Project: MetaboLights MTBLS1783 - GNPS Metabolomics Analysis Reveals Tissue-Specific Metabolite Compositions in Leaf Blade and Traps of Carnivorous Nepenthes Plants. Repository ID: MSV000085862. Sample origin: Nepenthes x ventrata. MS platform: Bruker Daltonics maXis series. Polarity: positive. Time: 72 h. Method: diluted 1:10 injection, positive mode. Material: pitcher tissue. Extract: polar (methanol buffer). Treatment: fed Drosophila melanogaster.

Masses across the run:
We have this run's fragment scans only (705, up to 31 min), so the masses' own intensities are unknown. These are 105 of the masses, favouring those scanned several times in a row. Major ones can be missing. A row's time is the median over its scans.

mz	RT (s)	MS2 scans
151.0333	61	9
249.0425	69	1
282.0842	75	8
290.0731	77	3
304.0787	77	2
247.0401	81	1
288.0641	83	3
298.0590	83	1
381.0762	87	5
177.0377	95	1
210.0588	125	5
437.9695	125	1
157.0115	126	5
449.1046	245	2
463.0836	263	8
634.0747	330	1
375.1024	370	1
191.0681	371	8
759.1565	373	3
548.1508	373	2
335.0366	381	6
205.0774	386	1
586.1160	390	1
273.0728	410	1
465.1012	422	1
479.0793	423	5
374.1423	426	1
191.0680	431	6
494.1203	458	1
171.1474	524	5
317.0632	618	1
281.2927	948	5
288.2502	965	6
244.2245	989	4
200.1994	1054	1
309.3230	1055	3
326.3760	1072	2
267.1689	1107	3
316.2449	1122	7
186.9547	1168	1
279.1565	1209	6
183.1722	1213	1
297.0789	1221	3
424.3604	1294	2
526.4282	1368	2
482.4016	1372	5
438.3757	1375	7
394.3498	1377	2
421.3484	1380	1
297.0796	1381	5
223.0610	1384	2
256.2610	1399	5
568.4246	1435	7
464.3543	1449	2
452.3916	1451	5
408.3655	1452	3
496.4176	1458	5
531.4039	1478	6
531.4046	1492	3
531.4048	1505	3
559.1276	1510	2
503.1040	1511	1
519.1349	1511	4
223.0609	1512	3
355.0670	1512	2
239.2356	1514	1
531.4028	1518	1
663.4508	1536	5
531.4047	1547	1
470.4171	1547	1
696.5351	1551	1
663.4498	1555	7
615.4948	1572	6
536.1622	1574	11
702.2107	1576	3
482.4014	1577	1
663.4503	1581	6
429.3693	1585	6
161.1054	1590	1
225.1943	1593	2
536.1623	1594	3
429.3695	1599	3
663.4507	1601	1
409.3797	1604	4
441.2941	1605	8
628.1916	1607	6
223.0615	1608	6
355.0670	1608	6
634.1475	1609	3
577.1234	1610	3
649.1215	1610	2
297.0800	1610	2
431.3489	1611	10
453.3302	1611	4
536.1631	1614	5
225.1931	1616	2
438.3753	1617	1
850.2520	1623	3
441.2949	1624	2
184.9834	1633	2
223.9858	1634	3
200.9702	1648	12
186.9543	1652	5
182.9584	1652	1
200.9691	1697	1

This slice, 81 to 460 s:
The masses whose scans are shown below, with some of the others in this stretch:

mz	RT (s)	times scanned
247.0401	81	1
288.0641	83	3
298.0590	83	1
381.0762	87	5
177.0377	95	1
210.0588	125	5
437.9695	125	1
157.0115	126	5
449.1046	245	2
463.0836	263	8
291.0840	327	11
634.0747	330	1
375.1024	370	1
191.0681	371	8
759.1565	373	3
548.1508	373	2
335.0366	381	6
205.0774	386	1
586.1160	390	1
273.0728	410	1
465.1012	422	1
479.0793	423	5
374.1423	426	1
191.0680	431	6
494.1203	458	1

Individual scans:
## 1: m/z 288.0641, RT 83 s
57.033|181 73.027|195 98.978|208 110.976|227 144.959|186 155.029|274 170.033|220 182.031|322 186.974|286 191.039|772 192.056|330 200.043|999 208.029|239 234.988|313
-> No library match. Formula candidates: C10H14N3O5S+, score 0.18. Fragments with one fitting formula: 73.027 C3H5O2+, 57.033 C3H5O+.

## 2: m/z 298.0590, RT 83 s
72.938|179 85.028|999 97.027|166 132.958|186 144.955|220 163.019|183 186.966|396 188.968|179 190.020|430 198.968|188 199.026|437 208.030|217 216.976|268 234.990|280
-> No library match. No formula scored well. Fragments with one fitting formula: 85.028 C4H5O2+.

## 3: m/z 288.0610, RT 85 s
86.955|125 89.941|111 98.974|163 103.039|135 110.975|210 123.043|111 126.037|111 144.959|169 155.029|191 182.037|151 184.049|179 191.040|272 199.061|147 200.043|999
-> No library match. No formula scored well. Fragments with one fitting formula: 103.039 C4H7O3+.

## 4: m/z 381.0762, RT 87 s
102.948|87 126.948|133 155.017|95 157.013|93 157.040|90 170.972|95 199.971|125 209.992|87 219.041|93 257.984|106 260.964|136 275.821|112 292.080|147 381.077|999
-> Tentative composition C15H18NaO10+. This scan alone may not settle the call.

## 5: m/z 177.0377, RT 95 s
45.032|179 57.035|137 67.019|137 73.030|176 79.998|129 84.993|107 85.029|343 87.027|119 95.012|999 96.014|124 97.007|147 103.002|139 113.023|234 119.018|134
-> C6H9O6+; most likely C6H8O6 as [M+H]+. No structure assigned. Estimated probability 0.86.
Chance of each structure for C6H8O6 [M+H]+:
0.38 Ascorbic acid, O=C1OC(C(O)CO)C(O)=C1O
0.03 5-(1,2-dihydroxyethyl)-4-hydroxyoxolane-2,3-dione, O=C1OC(C(O)CO)C(O)C1=O
0.59 none of these
Fragment ions:
45.032: C2H5O+
67.019: C4H3O+
84.993: C3HO3+
85.029: C4H5O2+
95.012: C5H3O2+
103.002: C3H3O4+
113.023: C5H5O3+

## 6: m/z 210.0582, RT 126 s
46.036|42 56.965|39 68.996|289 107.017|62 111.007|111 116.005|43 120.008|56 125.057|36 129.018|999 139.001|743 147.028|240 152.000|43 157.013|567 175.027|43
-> [M+NH4]+ of C6H8O7, probably Citric acid, O=C(O)CC(O)(CC(=O)O)C(=O)O. Estimated probability 0.81.
Chance of each structure for C6H8O7 [M+NH4]+:
0.81 Citric acid, O=C(O)CC(O)(CC(=O)O)C(=O)O
0.19 none of these
Fragment ions:
68.996: C3HO2+
111.007: C5H3O3+
129.018: C5H5O4+
147.028: C5H7O5+
157.013: C6H5O5+

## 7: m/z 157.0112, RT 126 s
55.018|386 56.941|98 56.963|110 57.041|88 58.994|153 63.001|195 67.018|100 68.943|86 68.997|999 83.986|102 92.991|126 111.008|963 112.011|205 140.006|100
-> Comes out with scan 6, and the two masses fit one molecule, C6H8O7, as [M+NH4]+ there and [M+H-2H2O]+ here. So this ion is probably C6H5O5+.
Chance of each structure for C6H4O5 [M+H]+:
0.08 4-hydroxy-6-oxopyran-2-carboxylic acid, O=C(O)c1cc(O)cc(=O)o1
0.08 2-hydroxy-6-oxopyran-4-carboxylic acid, O=C(O)c1cc(O)oc(=O)c1
0.05 4-hydroxy-6-oxopyran-3-carboxylic acid, O=C(O)c1coc(=O)cc1O
0.79 none of these
Fragment ions:
55.018: C3H3O+
67.018: C4H3O+
68.997: C3HO2+
111.008: C5H3O3+

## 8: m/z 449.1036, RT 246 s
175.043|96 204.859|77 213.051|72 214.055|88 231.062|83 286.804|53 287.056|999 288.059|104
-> The ion is C21H21O11+. Estimated probability 0.98. Likely class: Flavonoids. This scan alone may not settle the call.
Chance of each structure:
0.27 Cyanidin 3-Galactoside, [O-]c1cc(-c2[o+]c3cc(O)cc(O)c3cc2OC2OC(CO)C(O)C(O)C2O)ccc1O as [M+H]+
0.04 Luteolin-7-glucoside, O=c1cc(-c2ccc(O)c(O)c2)oc2cc(OC3OC(CO)C(O)C(O)C3O)cc(O)c12 as [M+H]+
0.04 Cyanidin 5-O-glucoside, OCC1OC(Oc2cc(O)cc3[o+]c(-c4ccc(O)c(O)c4)c(O)cc23)C(O)C(O)C1O as [M]+
0.04 Cyanidin 7-glucoside, OCC1OC(Oc2cc(O)c3cc(O)c(-c4ccc(O)c(O)c4)[o+]c3c2)C(O)C(O)C1O as [M]+
0.03 Kaempferol-3-O-glucoside, O=c1c(OC2OC(CO)C(O)C(O)C2O)c(-c2ccc(O)cc2)oc2cc(O)cc(O)c12 as [M+H]+
0.58 none of these
Fragment ions:
287.056: C15H11O6+

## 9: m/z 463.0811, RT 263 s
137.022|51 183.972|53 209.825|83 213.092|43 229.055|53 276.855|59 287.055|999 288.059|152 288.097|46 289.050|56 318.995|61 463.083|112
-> Tentative composition C21H19O12+. This scan alone may not settle the call. Estimated probability 0.82.
Chance of each structure:
0.21 Scutellarein-7-glucuronide, O=C(O)C1OC(Oc2cc3oc(-c4ccc(O)cc4)cc(=O)c3c(O)c2O)C(O)C(O)C1O as [M+H]+
0.10 O=C(O)C1OC(Oc2cc3c(O)cc(O)cc3[o+]c2-c2ccc(O)c(O)c2)C(O)C(O)C1O as [M]+
0.06 O=C(O)C1OC(Oc2cc(O)c3cc(O)c(-c4ccc(O)c(O)c4)[o+]c3c2)C(O)C(O)C1O as [M]+
0.04 O=C(O)C1OC(Oc2cc(-c3[o+]c4cc(O)cc(O)c4cc3O)ccc2O)C(O)C(O)C1O as [M]+
0.59 none of these
Fragment ions:
137.022: C7H5O3+
287.055: C15H11O6+
318.995: C10H7O12+
463.083: C21H19O12+ precursor

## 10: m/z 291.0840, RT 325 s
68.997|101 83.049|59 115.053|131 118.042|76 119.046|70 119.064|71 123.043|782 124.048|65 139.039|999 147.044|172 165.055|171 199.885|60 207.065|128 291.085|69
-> Level 3: C15H14O6 | [M+H]+ | epicatechin or isomer | Oc1cc(O)c2c(c1)OC(c1ccc(O)c(O)c1)C(O)C2 Could also be 3`,4,4`,5,7-Pentahydroxyflavan (Oc1cc(O)c2c(c1)OC(c1ccc(O)c(O)c1)CC2O).
Fragment ions:
123.043: C7H7O2+
139.039: C7H7O3+
147.044: C9H7O2+
165.055: C9H9O3+
207.065: C11H11O4+
291.085: C15H15O6+ precursor

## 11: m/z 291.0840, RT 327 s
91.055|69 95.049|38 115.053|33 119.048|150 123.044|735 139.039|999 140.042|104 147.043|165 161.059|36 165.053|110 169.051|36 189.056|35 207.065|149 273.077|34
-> Level 2: epicatechin | C15H14O6 | [M+H]+ | Oc1cc(O)c2c(c1)OC(c1ccc(O)c(O)c1)C(O)C2 Ambiguous: 3`,4,4`,5,7-Pentahydroxyflavan (Oc1cc(O)c2c(c1)OC(c1ccc(O)c(O)c1)CC2O) fits too.
Fragment ions:
91.055: C7H7+
95.049: C6H7O+
115.053: C9H7+
119.048: C8H7O+
123.044: C7H7O2+
139.039: C7H7O3+
147.043: C9H7O2+
161.059: C10H9O2+
165.053: C9H9O3+
207.065: C11H11O4+
273.077: C15H13O5+

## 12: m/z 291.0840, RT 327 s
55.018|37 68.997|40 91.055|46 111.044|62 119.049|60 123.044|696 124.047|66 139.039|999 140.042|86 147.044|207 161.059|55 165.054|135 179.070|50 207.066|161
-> epicatechin, C15H14O6, [M+H]+, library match (level 2). SMILES Oc1cc(O)c2c(c1)OC(c1ccc(O)c(O)c1)C(O)C2 The isomer 3`,4,4`,5,7-Pentahydroxyflavan (Oc1cc(O)c2c(c1)OC(c1ccc(O)c(O)c1)CC2O) fits about as well.
Fragment ions:
119.049: C8H7O+
123.044: C7H7O2+
139.039: C7H7O3+
147.044: C9H7O2+
161.059: C10H9O2+
165.054: C9H9O3+
179.070: C10H11O3+
207.066: C11H11O4+

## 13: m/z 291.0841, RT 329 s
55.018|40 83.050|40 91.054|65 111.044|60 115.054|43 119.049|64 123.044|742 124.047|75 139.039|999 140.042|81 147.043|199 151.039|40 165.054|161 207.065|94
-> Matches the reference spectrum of epicatechin. Formula C15H14O6, ion [M+H]+, structure Oc1cc(O)c2c(c1)OC(c1ccc(O)c(O)c1)C(O)C2. Ambiguous: 3`,4,4`,5,7-Pentahydroxyflavan (Oc1cc(O)c2c(c1)OC(c1ccc(O)c(O)c1)CC2O) fits too.
Fragment ions:
55.018: C3H3O+
83.050: C5H7O+
91.054: C7H7+
111.044: C6H7O2+
115.054: C9H7+
119.049: C8H7O+
123.044: C7H7O2+
139.039: C7H7O3+
147.043: C9H7O2+
151.039: C8H7O3+
165.054: C9H9O3+
207.065: C11H11O4+

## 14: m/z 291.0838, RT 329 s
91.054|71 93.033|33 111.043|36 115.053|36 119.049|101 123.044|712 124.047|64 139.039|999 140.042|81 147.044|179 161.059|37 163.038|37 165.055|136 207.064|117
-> Putatively epicatechin (C15H14O6, [M+H]+): Oc1cc(O)c2c(c1)OC(c1ccc(O)c(O)c1)C(O)C2 Alternative with the same formula: 3`,4,4`,5,7-Pentahydroxyflavan (Oc1cc(O)c2c(c1)OC(c1ccc(O)c(O)c1)CC2O).
Fragment ions:
91.054: C7H7+
93.033: C6H5O+
111.043: C6H7O2+
115.053: C9H7+
119.049: C8H7O+
123.044: C7H7O2+
139.039: C7H7O3+
147.044: C9H7O2+
161.059: C10H9O2+
163.038: C9H7O3+
165.055: C9H9O3+
207.064: C11H11O4+

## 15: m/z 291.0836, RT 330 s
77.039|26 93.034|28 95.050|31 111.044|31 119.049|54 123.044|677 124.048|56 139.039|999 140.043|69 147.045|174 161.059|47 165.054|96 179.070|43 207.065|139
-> [M+H]+ of epicatechin (C15H14O6); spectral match. Oc1cc(O)c2c(c1)OC(c1ccc(O)c(O)c1)C(O)C2 Ambiguous: 3`,4,4`,5,7-Pentahydroxyflavan (Oc1cc(O)c2c(c1)OC(c1ccc(O)c(O)c1)CC2O) fits too.
Fragment ions:
95.050: C6H7O+
119.049: C8H7O+
123.044: C7H7O2+
139.039: C7H7O3+
147.045: C9H7O2+
161.059: C10H9O2+
165.054: C9H9O3+
179.070: C10H11O3+
207.065: C11H11O4+

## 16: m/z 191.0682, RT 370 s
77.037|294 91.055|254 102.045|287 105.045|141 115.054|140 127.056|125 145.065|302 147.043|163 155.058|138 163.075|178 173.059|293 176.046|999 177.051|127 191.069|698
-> The ion is C11H11O3+. Estimated probability 1.00.
Fragment ions:
77.037: C6H5+
91.055: C7H7+
102.045: C8H6+•
115.054: C9H7+
145.065: C10H9O+
147.043: C9H7O2+
163.075: C10H11O2+
173.059: C11H9O2+
176.046: C10H8O3+•
191.069: C11H11O3+ precursor

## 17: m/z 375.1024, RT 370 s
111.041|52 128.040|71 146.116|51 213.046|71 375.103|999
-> Tentative composition C18H16N4NaO4+. This scan alone may not settle the call. Estimated probability 0.59.

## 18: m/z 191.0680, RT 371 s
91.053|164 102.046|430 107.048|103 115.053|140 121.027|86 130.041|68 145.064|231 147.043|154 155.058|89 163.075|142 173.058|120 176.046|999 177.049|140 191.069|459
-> C11H11O3+; most likely C11H10O3 as [M+H]+. No structure assigned. Estimated probability 0.97.
Fragment ions:
91.053: C7H7+
102.046: C8H6+•
107.048: C7H7O+
121.027: C7H5O2+
145.064: C10H9O+
147.043: C9H7O2+
163.075: C10H11O2+
173.058: C11H9O2+
176.046: C10H8O3+•
191.069: C11H11O3+ precursor

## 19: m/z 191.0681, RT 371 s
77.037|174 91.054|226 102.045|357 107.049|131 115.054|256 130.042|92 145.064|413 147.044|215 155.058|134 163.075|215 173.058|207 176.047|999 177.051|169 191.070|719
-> The ion is C11H11O3+. Estimated probability 1.00.
Fragment ions:
77.037: C6H5+
91.054: C7H7+
102.045: C8H6+•
107.049: C7H7O+
115.054: C9H7+
145.064: C10H9O+
147.044: C9H7O2+
163.075: C10H11O2+
173.058: C11H9O2+
176.047: C10H8O3+•
191.070: C11H11O3+ precursor

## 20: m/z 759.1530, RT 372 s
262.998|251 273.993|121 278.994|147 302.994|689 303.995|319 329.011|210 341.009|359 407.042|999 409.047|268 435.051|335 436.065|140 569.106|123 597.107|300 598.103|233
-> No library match. Formula candidates: C33H31N2O19+, score 0.09. Losses from the precursor: C12H20O10 to 435.051.

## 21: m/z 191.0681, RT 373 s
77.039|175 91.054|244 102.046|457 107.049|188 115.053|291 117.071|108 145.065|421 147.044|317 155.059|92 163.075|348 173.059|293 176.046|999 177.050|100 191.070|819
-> The ion is C11H11O3+. Estimated probability 1.00.
Fragment ions:
77.039: C6H5+
91.054: C7H7+
102.046: C8H6+•
107.049: C7H7O+
115.053: C9H7+
117.071: C9H9+
145.065: C10H9O+
147.044: C9H7O2+
163.075: C10H11O2+
173.059: C11H9O2+
176.046: C10H8O3+•
191.070: C11H11O3+ precursor

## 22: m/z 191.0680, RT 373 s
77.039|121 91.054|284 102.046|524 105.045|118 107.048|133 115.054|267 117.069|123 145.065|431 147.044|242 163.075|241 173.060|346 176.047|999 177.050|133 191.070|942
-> The ion is C11H11O3+. Estimated probability 1.00.
Fragment ions:
77.039: C6H5+
91.054: C7H7+
102.046: C8H6+•
107.048: C7H7O+
115.054: C9H7+
117.069: C9H9+
145.065: C10H9O+
147.044: C9H7O2+
163.075: C10H11O2+
173.060: C11H9O2+
176.047: C10H8O3+•
191.070: C11H11O3+ precursor

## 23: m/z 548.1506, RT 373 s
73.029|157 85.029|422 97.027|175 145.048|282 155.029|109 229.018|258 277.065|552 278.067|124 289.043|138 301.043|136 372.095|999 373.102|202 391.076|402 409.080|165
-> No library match. No formula scored well. Fragments with one fitting formula: 85.029 C4H5O2+, 73.029 C3H5O2+.

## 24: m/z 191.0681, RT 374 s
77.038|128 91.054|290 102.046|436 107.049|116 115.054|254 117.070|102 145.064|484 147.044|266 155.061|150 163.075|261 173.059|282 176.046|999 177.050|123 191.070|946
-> The ion is C11H11O3+. Estimated probability 1.00.
Fragment ions:
77.038: C6H5+
91.054: C7H7+
102.046: C8H6+•
107.049: C7H7O+
115.054: C9H7+
117.070: C9H9+
145.064: C10H9O+
147.044: C9H7O2+
163.075: C10H11O2+
173.059: C11H9O2+
176.046: C10H8O3+•
191.070: C11H11O3+ precursor

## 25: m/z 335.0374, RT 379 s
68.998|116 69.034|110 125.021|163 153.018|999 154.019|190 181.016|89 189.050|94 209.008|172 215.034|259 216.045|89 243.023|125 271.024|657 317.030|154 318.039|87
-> C15H11O9+; most likely C15H10O9 as [M+H]+. No structure assigned. Estimated probability 0.97.
Fragment ions:
68.998: C3HO2+
69.034: C4H5O+
153.018: C7H5O4+
209.008: C9H5O6+
215.034: C12H7O4+
317.030: C15H9O8+

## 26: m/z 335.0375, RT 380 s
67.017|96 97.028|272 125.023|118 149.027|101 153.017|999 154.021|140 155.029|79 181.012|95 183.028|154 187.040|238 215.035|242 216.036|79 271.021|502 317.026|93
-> C15H11O9+; most likely C15H10O9 as [M+H]+. No structure assigned. Estimated probability 0.95.
Fragment ions:
67.017: C4H3O+
97.028: C5H5O2+
125.023: C6H5O3+
153.017: C7H5O4+
181.012: C8H5O5+
183.028: C8H7O5+
187.040: C11H7O3+
215.035: C12H7O4+
317.026: C15H9O8+

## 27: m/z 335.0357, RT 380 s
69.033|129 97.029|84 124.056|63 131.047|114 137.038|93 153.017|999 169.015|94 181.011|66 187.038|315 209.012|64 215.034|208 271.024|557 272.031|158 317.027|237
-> C15H11O9+; most likely C15H10O9 as [M+H]+. No structure assigned. Estimated probability 0.96.
Fragment ions:
69.033: C4H5O+
97.029: C5H5O2+
153.017: C7H5O4+
187.038: C11H7O3+
215.034: C12H7O4+
272.031: C14H8O6+•
317.027: C15H9O8+

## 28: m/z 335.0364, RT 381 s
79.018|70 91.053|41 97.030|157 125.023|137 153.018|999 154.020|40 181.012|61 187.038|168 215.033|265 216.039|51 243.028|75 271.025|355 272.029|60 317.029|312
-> C15H11O9+; most likely C15H10O9 as [M+H]+. No structure assigned. Estimated probability 0.97.
Fragment ions:
79.018: C5H3O+
91.053: C7H7+
125.023: C6H5O3+
153.018: C7H5O4+
181.012: C8H5O5+
187.038: C11H7O3+
215.033: C12H7O4+
243.028: C13H7O5+
317.029: C15H9O8+

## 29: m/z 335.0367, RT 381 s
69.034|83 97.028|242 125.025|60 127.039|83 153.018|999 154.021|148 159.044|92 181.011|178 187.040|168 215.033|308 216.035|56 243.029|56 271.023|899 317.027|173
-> C15H11O9+; most likely C15H10O9 as [M+H]+. No structure assigned. Estimated probability 0.97.
Fragment ions:
69.034: C4H5O+
97.028: C5H5O2+
153.018: C7H5O4+
159.044: C10H7O2+
215.033: C12H7O4+
243.029: C13H7O5+
317.027: C15H9O8+

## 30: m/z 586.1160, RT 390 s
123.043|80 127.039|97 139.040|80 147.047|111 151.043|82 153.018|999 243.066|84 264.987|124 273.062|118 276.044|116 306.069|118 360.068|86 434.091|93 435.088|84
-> Tentative composition C24H28NO14S+. This scan alone may not settle the call. Estimated probability 0.69.
Fragment ions:
123.043: C7H7O2+
127.039: C6H7O3+
147.047: C6H11O2S+
151.043: C5H11O3S+
153.018: C7H5O4+
243.066: C14H11O4+
273.062: C8H17O8S+
435.088: C20H19O11+

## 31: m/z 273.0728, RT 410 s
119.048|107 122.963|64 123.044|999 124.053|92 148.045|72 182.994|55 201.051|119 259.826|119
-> Tentative composition C15H13O5+. This scan alone may not settle the call. Estimated probability 0.67.
Fragment ions:
119.048: C8H7O+
123.044: C7H7O2+

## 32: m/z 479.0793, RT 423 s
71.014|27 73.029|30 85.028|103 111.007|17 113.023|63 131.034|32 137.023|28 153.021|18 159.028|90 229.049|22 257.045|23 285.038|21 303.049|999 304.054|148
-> Putatively Quercetin-3-O-glucuronide (C21H18O13, [M+H]+): C1(C(=O)O)OC(Oc2c(-c3ccc(O)c(O)c3)oc3cc(O)cc(O)c3c2=O)C(O)C(O)C1O Isomers are not excluded.
Fragment ions:
71.014: C3H3O2+
73.029: C3H5O2+
85.028: C4H5O2+
111.007: C5H3O3+
113.023: C5H5O3+
131.034: C5H7O4+
137.023: C7H5O3+
159.028: C6H7O5+
229.049: C13H9O4+
257.045: C14H9O5+
285.038: C15H9O6+
303.049: C15H11O7+

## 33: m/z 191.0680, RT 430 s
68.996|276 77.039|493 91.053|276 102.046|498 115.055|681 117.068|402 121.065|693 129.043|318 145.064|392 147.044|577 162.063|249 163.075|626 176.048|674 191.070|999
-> C11H11O3+; most likely C11H10O3 as [M+H]+. No structure assigned. Estimated probability 0.92.
Fragment ions:
68.996: C3HO2+
77.039: C6H5+
91.053: C7H7+
102.046: C8H6+•
115.055: C9H7+
121.065: C8H9O+
145.064: C10H9O+
147.044: C9H7O2+
163.075: C10H11O2+
176.048: C10H8O3+•
191.070: C11H11O3+ precursor

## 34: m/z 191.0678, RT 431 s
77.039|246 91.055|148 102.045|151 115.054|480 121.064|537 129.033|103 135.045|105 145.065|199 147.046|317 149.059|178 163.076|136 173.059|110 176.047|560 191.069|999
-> C11H11O3+; most likely C11H10O3 as [M+H]+. No structure assigned. Estimated probability 0.92.
Fragment ions:
77.039: C6H5+
91.055: C7H7+
102.045: C8H6+•
115.054: C9H7+
121.064: C8H9O+
129.033: C9H5O+
135.045: C8H7O2+
145.065: C10H9O+
149.059: C9H9O2+
163.076: C10H11O2+
173.059: C11H9O2+
176.047: C10H8O3+•
191.069: C11H11O3+ precursor

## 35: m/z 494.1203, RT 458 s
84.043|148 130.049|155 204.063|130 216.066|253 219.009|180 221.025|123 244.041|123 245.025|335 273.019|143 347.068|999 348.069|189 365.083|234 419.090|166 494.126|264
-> C21H24N3O9S+; most likely C21H23N3O9S as [M+H]+. No structure assigned. Estimated probability 0.77.
Chance of each structure for C21H23N3O9S [M+H]+:
0.50 CC1=C(SCC(NC(=O)CCC(N)C(=O)O)C(=O)NCC(=O)O)C(=O)c2c(O)cccc2C1=O
0.50 none of these
Fragment ions:
84.043: C4H6NO+
130.049: C5H8NO3+
245.025: C13H9O3S+
347.068: C16H15N2O5S+
419.090: C19H19N2O7S+
494.126: C21H24N3O9S+ precursor

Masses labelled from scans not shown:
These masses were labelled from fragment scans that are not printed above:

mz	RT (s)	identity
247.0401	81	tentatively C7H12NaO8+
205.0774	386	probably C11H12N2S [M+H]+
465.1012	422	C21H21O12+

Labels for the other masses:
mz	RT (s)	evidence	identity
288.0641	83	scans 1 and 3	no label
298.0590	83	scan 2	no label
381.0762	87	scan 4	tentatively C15H18NaO10+
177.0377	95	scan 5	probably C6H8O6 [M+H]+
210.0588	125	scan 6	likely Citric acid, C6H8O7 [M+NH4]+
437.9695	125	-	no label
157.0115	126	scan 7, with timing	probably [M+H-2H2O]+ of the molecule that gives 210.0588 (likely Citric acid)
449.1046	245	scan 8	probably C21H21O11+
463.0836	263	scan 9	tentatively C21H19O12+
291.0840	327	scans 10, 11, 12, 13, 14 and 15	putatively epicatechin or an isomer, C15H14O6 [M+H]+
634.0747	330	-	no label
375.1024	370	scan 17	tentatively C18H16N4NaO4+
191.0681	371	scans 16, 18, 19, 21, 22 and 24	probably C11H10O3 [M+H]+
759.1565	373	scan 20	no label
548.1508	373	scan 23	no label
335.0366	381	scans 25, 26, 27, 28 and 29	probably C15H10O9 [M+H]+
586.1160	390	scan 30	tentatively C24H28NO14S+
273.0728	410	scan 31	tentatively C15H13O5+
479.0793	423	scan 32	putatively Quercetin-3-O-glucuronide or an isomer, C21H18O13 [M+H]+
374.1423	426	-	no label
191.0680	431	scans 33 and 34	probably C11H10O3 [M+H]+
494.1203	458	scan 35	probably C21H23N3O9S [M+H]+

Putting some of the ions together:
- At 125 s, 2 masses probably come from one molecule, likely Citric acid (C6H8O7): 210.0588 [M+NH4]+ and 157.0115 [M+H-2H2O]+.